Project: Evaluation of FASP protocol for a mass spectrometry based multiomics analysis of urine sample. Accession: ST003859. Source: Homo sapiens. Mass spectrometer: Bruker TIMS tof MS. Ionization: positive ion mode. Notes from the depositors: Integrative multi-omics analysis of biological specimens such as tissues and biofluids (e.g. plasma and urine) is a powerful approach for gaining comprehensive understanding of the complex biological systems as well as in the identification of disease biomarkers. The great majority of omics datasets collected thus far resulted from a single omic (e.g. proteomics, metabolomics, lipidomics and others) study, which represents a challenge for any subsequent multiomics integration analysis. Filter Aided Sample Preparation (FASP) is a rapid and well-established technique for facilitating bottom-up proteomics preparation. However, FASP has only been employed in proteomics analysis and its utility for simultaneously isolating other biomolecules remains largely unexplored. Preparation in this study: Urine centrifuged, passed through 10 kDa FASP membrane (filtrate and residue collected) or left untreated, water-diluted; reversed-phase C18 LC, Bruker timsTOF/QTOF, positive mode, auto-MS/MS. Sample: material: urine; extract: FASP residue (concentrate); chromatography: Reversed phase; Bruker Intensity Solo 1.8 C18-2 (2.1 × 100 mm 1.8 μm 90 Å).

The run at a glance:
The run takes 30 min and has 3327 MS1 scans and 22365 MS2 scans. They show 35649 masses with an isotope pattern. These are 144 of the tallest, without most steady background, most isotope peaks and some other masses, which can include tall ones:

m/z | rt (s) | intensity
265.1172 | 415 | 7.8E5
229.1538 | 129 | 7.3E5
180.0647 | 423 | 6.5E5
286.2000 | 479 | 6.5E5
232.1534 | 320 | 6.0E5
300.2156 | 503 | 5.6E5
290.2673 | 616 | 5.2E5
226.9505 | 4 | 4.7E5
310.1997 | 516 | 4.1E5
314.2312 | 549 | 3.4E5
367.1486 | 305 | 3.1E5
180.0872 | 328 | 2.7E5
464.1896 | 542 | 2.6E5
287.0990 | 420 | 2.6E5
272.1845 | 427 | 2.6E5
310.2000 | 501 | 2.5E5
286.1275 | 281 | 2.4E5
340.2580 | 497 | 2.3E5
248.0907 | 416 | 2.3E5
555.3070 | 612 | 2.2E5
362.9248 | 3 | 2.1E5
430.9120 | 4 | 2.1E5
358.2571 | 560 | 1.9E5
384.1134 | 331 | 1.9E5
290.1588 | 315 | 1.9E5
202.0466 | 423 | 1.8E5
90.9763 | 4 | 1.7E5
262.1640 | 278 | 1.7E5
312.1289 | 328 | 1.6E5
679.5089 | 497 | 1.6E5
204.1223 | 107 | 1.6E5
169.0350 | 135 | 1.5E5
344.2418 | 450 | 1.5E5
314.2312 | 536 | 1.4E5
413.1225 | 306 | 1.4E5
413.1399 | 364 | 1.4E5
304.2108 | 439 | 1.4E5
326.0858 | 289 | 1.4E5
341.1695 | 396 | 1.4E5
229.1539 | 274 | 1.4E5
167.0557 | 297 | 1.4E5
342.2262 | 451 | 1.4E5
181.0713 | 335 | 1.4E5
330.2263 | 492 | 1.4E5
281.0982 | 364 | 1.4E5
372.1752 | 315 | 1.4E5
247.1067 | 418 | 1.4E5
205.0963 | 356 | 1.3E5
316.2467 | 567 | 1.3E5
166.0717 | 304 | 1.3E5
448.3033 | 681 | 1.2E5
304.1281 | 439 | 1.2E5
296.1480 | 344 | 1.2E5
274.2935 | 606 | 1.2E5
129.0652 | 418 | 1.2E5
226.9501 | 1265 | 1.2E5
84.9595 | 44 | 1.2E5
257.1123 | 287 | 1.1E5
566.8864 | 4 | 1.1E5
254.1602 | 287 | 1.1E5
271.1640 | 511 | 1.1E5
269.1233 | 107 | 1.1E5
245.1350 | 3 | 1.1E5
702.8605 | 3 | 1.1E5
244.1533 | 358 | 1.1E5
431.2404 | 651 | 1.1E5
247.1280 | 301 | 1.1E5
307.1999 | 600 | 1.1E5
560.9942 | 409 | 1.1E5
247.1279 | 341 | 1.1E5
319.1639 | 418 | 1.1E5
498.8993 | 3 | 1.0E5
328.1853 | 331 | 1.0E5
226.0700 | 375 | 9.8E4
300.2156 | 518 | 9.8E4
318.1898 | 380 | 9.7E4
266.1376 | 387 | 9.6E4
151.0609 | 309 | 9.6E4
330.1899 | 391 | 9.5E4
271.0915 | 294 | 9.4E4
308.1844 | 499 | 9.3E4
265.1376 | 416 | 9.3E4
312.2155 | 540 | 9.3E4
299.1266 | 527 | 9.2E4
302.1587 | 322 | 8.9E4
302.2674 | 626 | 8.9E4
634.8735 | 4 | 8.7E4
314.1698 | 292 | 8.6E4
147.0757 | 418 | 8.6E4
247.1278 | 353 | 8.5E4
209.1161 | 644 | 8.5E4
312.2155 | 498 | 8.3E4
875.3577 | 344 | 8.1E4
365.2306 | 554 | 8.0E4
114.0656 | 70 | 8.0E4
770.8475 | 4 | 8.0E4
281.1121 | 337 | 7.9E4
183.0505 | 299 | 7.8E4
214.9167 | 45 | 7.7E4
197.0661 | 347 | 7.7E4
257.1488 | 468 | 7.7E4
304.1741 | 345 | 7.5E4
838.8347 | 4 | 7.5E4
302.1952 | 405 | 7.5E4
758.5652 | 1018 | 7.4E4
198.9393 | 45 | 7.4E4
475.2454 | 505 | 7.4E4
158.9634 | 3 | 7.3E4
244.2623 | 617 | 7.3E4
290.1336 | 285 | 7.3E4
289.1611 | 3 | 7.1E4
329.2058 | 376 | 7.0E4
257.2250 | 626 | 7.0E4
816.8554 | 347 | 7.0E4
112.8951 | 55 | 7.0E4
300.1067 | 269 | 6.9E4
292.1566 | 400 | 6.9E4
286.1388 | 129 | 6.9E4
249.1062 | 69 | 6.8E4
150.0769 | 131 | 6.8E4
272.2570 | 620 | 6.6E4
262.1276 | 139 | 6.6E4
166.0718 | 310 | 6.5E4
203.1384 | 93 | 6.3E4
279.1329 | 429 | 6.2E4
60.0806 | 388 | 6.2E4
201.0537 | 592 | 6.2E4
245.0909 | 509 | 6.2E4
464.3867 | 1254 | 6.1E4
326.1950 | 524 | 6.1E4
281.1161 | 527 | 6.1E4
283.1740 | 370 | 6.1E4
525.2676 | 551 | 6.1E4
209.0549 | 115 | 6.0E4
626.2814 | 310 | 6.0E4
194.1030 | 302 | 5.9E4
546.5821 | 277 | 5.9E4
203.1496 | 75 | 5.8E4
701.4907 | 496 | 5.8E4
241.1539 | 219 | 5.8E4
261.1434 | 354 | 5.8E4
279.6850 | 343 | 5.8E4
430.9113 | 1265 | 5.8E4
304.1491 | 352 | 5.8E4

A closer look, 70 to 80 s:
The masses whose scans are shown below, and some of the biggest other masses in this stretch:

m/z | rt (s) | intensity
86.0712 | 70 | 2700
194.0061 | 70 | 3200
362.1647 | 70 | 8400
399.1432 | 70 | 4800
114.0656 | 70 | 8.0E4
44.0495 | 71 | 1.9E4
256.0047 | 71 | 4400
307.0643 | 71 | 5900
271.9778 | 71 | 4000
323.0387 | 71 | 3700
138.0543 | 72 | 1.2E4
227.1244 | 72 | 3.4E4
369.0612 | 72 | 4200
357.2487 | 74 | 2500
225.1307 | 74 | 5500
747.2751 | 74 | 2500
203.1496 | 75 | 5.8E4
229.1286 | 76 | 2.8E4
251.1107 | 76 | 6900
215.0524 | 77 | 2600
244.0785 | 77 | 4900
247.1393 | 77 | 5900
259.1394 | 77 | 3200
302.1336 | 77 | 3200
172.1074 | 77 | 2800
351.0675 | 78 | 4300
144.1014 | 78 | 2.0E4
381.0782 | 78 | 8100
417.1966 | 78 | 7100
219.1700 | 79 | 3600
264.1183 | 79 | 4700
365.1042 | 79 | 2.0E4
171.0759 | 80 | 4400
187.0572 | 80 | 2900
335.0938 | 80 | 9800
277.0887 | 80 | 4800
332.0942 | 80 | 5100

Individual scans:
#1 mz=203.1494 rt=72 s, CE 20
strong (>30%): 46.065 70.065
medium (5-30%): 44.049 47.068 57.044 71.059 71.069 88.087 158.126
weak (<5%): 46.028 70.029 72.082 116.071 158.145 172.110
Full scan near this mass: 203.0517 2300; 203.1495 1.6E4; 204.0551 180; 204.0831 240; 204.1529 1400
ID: Composition C8H19N4O2+; not identified further. Estimated probability 1.00. Class: Carboxylic acids and derivatives.
Fragment ions:
  88.087 = C3H10N3+
  71.059 = C3H7N2+
  70.065 = C4H8N+
  57.044 = C2H5N2+
  46.065 = C2H8N+
  44.049 = C2H6N+

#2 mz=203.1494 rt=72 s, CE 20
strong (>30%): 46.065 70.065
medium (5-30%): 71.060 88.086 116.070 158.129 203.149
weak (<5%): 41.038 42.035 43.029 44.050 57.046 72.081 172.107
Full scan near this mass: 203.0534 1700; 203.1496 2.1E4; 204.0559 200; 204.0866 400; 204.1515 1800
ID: Composition C8H19N4O2+; not identified further. Estimated probability 1.00. Class: Carboxylic acids and derivatives.
Fragment ions:
  203.149 = precursor
  158.129 = C7H16N3O+ (loss of CH3NO)
  116.070 = C5H10NO2+ (loss of C3H9N3)
  88.086 = C3H10N3+
  71.060 = C3H7N2+
  70.065 = C4H8N+
  46.065 = C2H8N+

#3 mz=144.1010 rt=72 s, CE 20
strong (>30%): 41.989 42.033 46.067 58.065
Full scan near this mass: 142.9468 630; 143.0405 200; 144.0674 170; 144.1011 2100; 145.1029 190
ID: Best ion formula, uncertain: C7H14NO2+. Estimated probability 0.90.
Fragment ions:
  58.065 = C3H8N+ (loss of C4H6O2)
  42.033 = C2H4N+

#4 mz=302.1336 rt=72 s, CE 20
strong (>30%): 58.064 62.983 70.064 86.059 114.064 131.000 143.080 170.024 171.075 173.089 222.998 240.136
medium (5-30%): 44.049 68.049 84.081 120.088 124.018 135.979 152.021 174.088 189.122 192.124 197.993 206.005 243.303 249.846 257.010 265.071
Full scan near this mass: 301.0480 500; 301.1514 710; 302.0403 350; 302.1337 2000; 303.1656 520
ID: Low-mass fragments fit 171.075 C7H11N2O3+, 86.059 C4H8NO+, 84.081 C5H10N+, 68.049 C4H6N+, 44.049 C2H6N+. Often a marker: 84.081 (lysine or pipecolate immonium); isomers are possible.

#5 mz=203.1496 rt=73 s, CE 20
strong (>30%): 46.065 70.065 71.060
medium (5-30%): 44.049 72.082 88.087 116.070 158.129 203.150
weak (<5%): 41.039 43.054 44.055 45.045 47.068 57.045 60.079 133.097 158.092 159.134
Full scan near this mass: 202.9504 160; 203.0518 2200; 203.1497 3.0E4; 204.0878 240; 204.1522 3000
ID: Composition C8H19N4O2+; not identified further. Estimated probability 1.00.
Fragment ions:
  203.150 = precursor
  158.129 = C7H16N3O+ (loss of CH3NO)
  133.097 = C5H13N2O2+ (loss of C3H6N2)
  116.070 = C5H10NO2+ (loss of C3H9N3)
  88.087 = C3H10N3+
  71.060 = C3H7N2+
  70.065 = C4H8N+
  46.065 = C2H8N+
  44.049 = C2H6N+

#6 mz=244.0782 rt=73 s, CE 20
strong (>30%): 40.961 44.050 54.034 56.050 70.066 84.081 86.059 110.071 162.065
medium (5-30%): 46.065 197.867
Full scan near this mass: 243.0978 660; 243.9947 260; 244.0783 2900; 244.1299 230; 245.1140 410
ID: Best ion formula, uncertain: C8H15NNaO6+. The call may need more than this one scan. Estimated probability 0.68.
Structure candidates for C8H15NO6 [M+Na]+, most likely first:
  CN(C=O)C1C(O)OC(CO)C(O)C1O, p=0.15
  N-acetylglucosamine, CC(=O)NC1C(O)OC(CO)C(O)C1O, p=0.05
  N-Acetyl-D-Mannosamine, CC(=O)NC(C=O)C(O)C(O)C(O)CO, p=0.03
  other, p=0.77
Fragment ions:
  86.059 = C4H8NO+
  84.081 = C5H10N+
  70.066 = C4H8N+
  56.050 = C3H6N+
  54.034 = C3H4N+
  46.065 = C2H8N+
  44.050 = C2H6N+

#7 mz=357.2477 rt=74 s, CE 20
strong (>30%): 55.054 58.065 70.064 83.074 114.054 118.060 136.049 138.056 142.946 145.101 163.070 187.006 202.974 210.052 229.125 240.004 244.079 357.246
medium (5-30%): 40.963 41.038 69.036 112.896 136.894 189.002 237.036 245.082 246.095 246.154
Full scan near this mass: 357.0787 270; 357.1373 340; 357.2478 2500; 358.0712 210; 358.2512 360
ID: Low-mass fragments fit 145.101 C11H13+, 114.054 C5H8NO2+, 58.065 C3H8N+, 55.054 C4H7+, 41.038 C3H5+.

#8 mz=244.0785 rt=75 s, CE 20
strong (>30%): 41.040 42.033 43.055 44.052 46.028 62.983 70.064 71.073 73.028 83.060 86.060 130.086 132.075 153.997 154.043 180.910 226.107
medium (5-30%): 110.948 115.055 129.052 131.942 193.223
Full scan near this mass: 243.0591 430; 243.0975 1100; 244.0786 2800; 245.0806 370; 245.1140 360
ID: Low-mass fragments fit 130.086 C6H12NO2+, 86.060 C4H8NO+, 83.060 C4H7N2+, 73.028 C3H5O2+, 43.055 C3H7+.

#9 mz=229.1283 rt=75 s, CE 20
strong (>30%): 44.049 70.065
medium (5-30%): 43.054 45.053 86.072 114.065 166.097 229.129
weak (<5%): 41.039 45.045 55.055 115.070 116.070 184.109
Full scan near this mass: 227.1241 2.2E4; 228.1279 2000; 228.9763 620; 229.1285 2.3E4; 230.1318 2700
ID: Composition C9H17N4O3+; not identified further. Estimated probability 1.00. Class: Carboxylic acids and derivatives.
Fragment ions:
  229.129 = precursor
  166.097 = C8H12N3O+ (loss of CH5NO2)
  114.065 = C4H8N3O+
  86.072 = C3H8N3+
  70.065 = C4H8N+
  44.049 = C2H6N+
  43.054 = C3H7+

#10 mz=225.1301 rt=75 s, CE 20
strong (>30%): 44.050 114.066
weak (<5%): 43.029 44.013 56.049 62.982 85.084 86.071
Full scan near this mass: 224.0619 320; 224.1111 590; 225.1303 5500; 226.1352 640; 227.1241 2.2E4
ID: Low-mass fragments fit 114.066 C4H8N3O+.

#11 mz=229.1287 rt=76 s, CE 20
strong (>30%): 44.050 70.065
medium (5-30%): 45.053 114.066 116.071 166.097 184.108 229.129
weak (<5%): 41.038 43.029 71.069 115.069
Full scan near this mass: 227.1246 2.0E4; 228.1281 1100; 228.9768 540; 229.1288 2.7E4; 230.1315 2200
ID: Composition C9H17N4O3+; not identified further. Estimated probability 1.00. Class: Carboxylic acids and derivatives.
Fragment ions:
  229.129 = precursor
  184.108 = C8H14N3O2+ (loss of CH3NO)
  166.097 = C8H12N3O+ (loss of CH5NO2)
  116.071 = C5H10NO2+
  114.066 = C4H8N3O+
  70.065 = C4H8N+
  44.050 = C2H6N+

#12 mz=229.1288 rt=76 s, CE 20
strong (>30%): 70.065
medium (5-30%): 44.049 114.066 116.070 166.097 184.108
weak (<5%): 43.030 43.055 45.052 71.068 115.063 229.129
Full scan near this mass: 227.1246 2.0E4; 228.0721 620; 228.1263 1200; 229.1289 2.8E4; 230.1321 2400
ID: Composition C9H17N4O3+; not identified further. Estimated probability 1.00. Class: Carboxylic acids and derivatives.
Fragment ions:
  229.129 = precursor
  184.108 = C8H14N3O2+ (loss of CH3NO)
  166.097 = C8H12N3O+ (loss of CH5NO2)
  116.070 = C5H10NO2+
  114.066 = C4H8N3O+
  70.065 = C4H8N+
  44.049 = C2H6N+

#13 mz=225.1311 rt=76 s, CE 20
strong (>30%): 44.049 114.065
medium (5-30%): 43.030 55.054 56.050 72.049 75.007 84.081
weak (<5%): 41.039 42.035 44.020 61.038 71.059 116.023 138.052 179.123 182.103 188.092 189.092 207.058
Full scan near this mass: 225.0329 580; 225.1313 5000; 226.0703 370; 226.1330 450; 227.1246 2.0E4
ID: Likely formula C8H18N4O2 ([M+Na]+, ion C8H18N4NaO2+). Estimated probability 0.91. Class: Carboxylic acids and derivatives. Another ion of the same compound would help confirm this.
Fragment ions:
  114.065 = C4H8N3O+
  84.081 = C5H10N+
  56.050 = C3H6N+
  55.054 = C4H7+
  44.049 = C2H6N+
  41.039 = C3H5+

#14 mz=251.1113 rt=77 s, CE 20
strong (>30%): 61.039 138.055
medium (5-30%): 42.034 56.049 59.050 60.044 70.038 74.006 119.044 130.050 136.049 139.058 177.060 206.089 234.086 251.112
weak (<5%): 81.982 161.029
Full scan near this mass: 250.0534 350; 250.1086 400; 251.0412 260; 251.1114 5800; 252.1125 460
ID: Best ion formula, uncertain: C9H16N4NaO3+. Another ion of the same compound would help confirm this. Estimated probability 0.67.
Fragment ions:
  251.112 = precursor
  206.089 = C8H13N3NaO2+ (loss of CH3NO)
  138.055 = C7H8NO2+
  130.050 = C5H8NO3+
  119.044 = C3H7N2O3+
  60.044 = C2H6NO+
  59.050 = C3H7O+
  56.049 = C3H6N+
  42.034 = C2H4N+

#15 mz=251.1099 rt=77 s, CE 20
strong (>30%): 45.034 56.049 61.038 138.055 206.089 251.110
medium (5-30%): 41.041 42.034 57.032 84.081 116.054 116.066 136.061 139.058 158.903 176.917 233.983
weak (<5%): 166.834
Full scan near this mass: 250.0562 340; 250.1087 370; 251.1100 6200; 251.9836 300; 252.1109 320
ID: Likely formula C9H16N4O3 ([M+Na]+, ion C9H16N4NaO3+). Estimated probability 0.92. Class: Carboxylic acids and derivatives. Another ion of the same compound would help confirm this.
Fragment ions:
  251.110 = precursor
  206.089 = C8H13N3NaO2+ (loss of CH3NO)
  138.055 = C7H8NO2+
  84.081 = C5H10N+
  56.049 = C3H6N+
  42.034 = C2H4N+

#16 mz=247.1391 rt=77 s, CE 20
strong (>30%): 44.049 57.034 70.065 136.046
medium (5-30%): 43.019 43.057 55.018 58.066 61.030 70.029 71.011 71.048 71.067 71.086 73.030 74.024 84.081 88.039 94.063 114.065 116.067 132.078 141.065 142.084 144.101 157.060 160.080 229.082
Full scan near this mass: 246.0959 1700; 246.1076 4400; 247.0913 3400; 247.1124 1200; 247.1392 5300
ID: Composition C9H19N4O4+; not identified further. Another ion of the same compound would help confirm this. Estimated probability 0.98.
Fragment ions:
  157.060 = C6H9N2O3+ (loss of C3H10N2O)
  144.101 = C7H14NO2+
  141.065 = C6H9N2O2+
  114.065 = C4H8N3O+
  88.039 = C3H6NO2+
  84.081 = C5H10N+
  70.065 = C4H8N+
  70.029 = C3H4NO+
  57.034 = C3H5O+
  55.018 = C3H3O+
  44.049 = C2H6N+
  43.019 = C2H3O+

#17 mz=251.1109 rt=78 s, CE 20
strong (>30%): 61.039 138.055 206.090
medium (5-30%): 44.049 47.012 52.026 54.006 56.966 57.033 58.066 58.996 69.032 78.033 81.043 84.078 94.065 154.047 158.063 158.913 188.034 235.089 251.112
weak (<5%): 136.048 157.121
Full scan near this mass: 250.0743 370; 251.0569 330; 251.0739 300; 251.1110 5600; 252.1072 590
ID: Likely formula C9H16N4O3 ([M+Na]+, ion C9H16N4NaO3+). Estimated probability 0.87. Class: Carboxylic acids and derivatives. Another ion of the same compound would help confirm this.
Fragment ions:
  251.112 = precursor
  206.090 = C8H13N3NaO2+ (loss of CH3NO)
  154.047 = C5H9NNaO3+ (loss of C4H7N3)
  138.055 = C7H8NO2+
  94.065 = C6H8N+
  78.033 = C5H4N+
  69.032 = C4H5O+
  58.066 = C3H8N+
  57.033 = C3H5O+
  47.012 = CH3O2+
  44.049 = C2H6N+

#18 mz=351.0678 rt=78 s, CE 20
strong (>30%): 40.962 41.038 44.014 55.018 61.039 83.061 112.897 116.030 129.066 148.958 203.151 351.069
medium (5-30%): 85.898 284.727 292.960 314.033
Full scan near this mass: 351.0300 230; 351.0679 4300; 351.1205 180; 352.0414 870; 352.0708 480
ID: Low-mass fragments fit 55.018 C3H3O+, 41.038 C3H5+.

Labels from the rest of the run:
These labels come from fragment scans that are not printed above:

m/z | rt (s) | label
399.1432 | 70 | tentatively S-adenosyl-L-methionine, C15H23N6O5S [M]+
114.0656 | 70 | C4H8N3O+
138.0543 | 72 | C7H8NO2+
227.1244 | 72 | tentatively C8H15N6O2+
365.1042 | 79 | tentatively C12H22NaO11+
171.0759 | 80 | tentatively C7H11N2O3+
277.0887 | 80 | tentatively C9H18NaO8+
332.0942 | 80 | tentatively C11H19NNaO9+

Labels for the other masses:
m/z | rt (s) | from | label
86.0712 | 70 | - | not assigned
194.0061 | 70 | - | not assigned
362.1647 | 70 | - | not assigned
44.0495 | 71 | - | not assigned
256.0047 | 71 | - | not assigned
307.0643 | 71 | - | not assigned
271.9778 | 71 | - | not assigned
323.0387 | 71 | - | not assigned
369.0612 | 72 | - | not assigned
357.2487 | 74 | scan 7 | not assigned
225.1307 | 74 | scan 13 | probably C8H18N4O2 [M+Na]+
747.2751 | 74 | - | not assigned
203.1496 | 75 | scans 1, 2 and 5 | C8H19N4O2+
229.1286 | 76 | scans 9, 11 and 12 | C9H17N4O3+
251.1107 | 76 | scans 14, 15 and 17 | probably C9H16N4O3 [M+Na]+
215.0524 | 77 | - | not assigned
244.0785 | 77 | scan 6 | tentatively C8H15NNaO6+
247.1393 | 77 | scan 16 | probably C9H19N4O4+
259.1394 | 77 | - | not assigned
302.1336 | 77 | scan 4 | not assigned
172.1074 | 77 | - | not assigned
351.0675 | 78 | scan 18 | not assigned
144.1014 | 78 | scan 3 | tentatively C7H14NO2+
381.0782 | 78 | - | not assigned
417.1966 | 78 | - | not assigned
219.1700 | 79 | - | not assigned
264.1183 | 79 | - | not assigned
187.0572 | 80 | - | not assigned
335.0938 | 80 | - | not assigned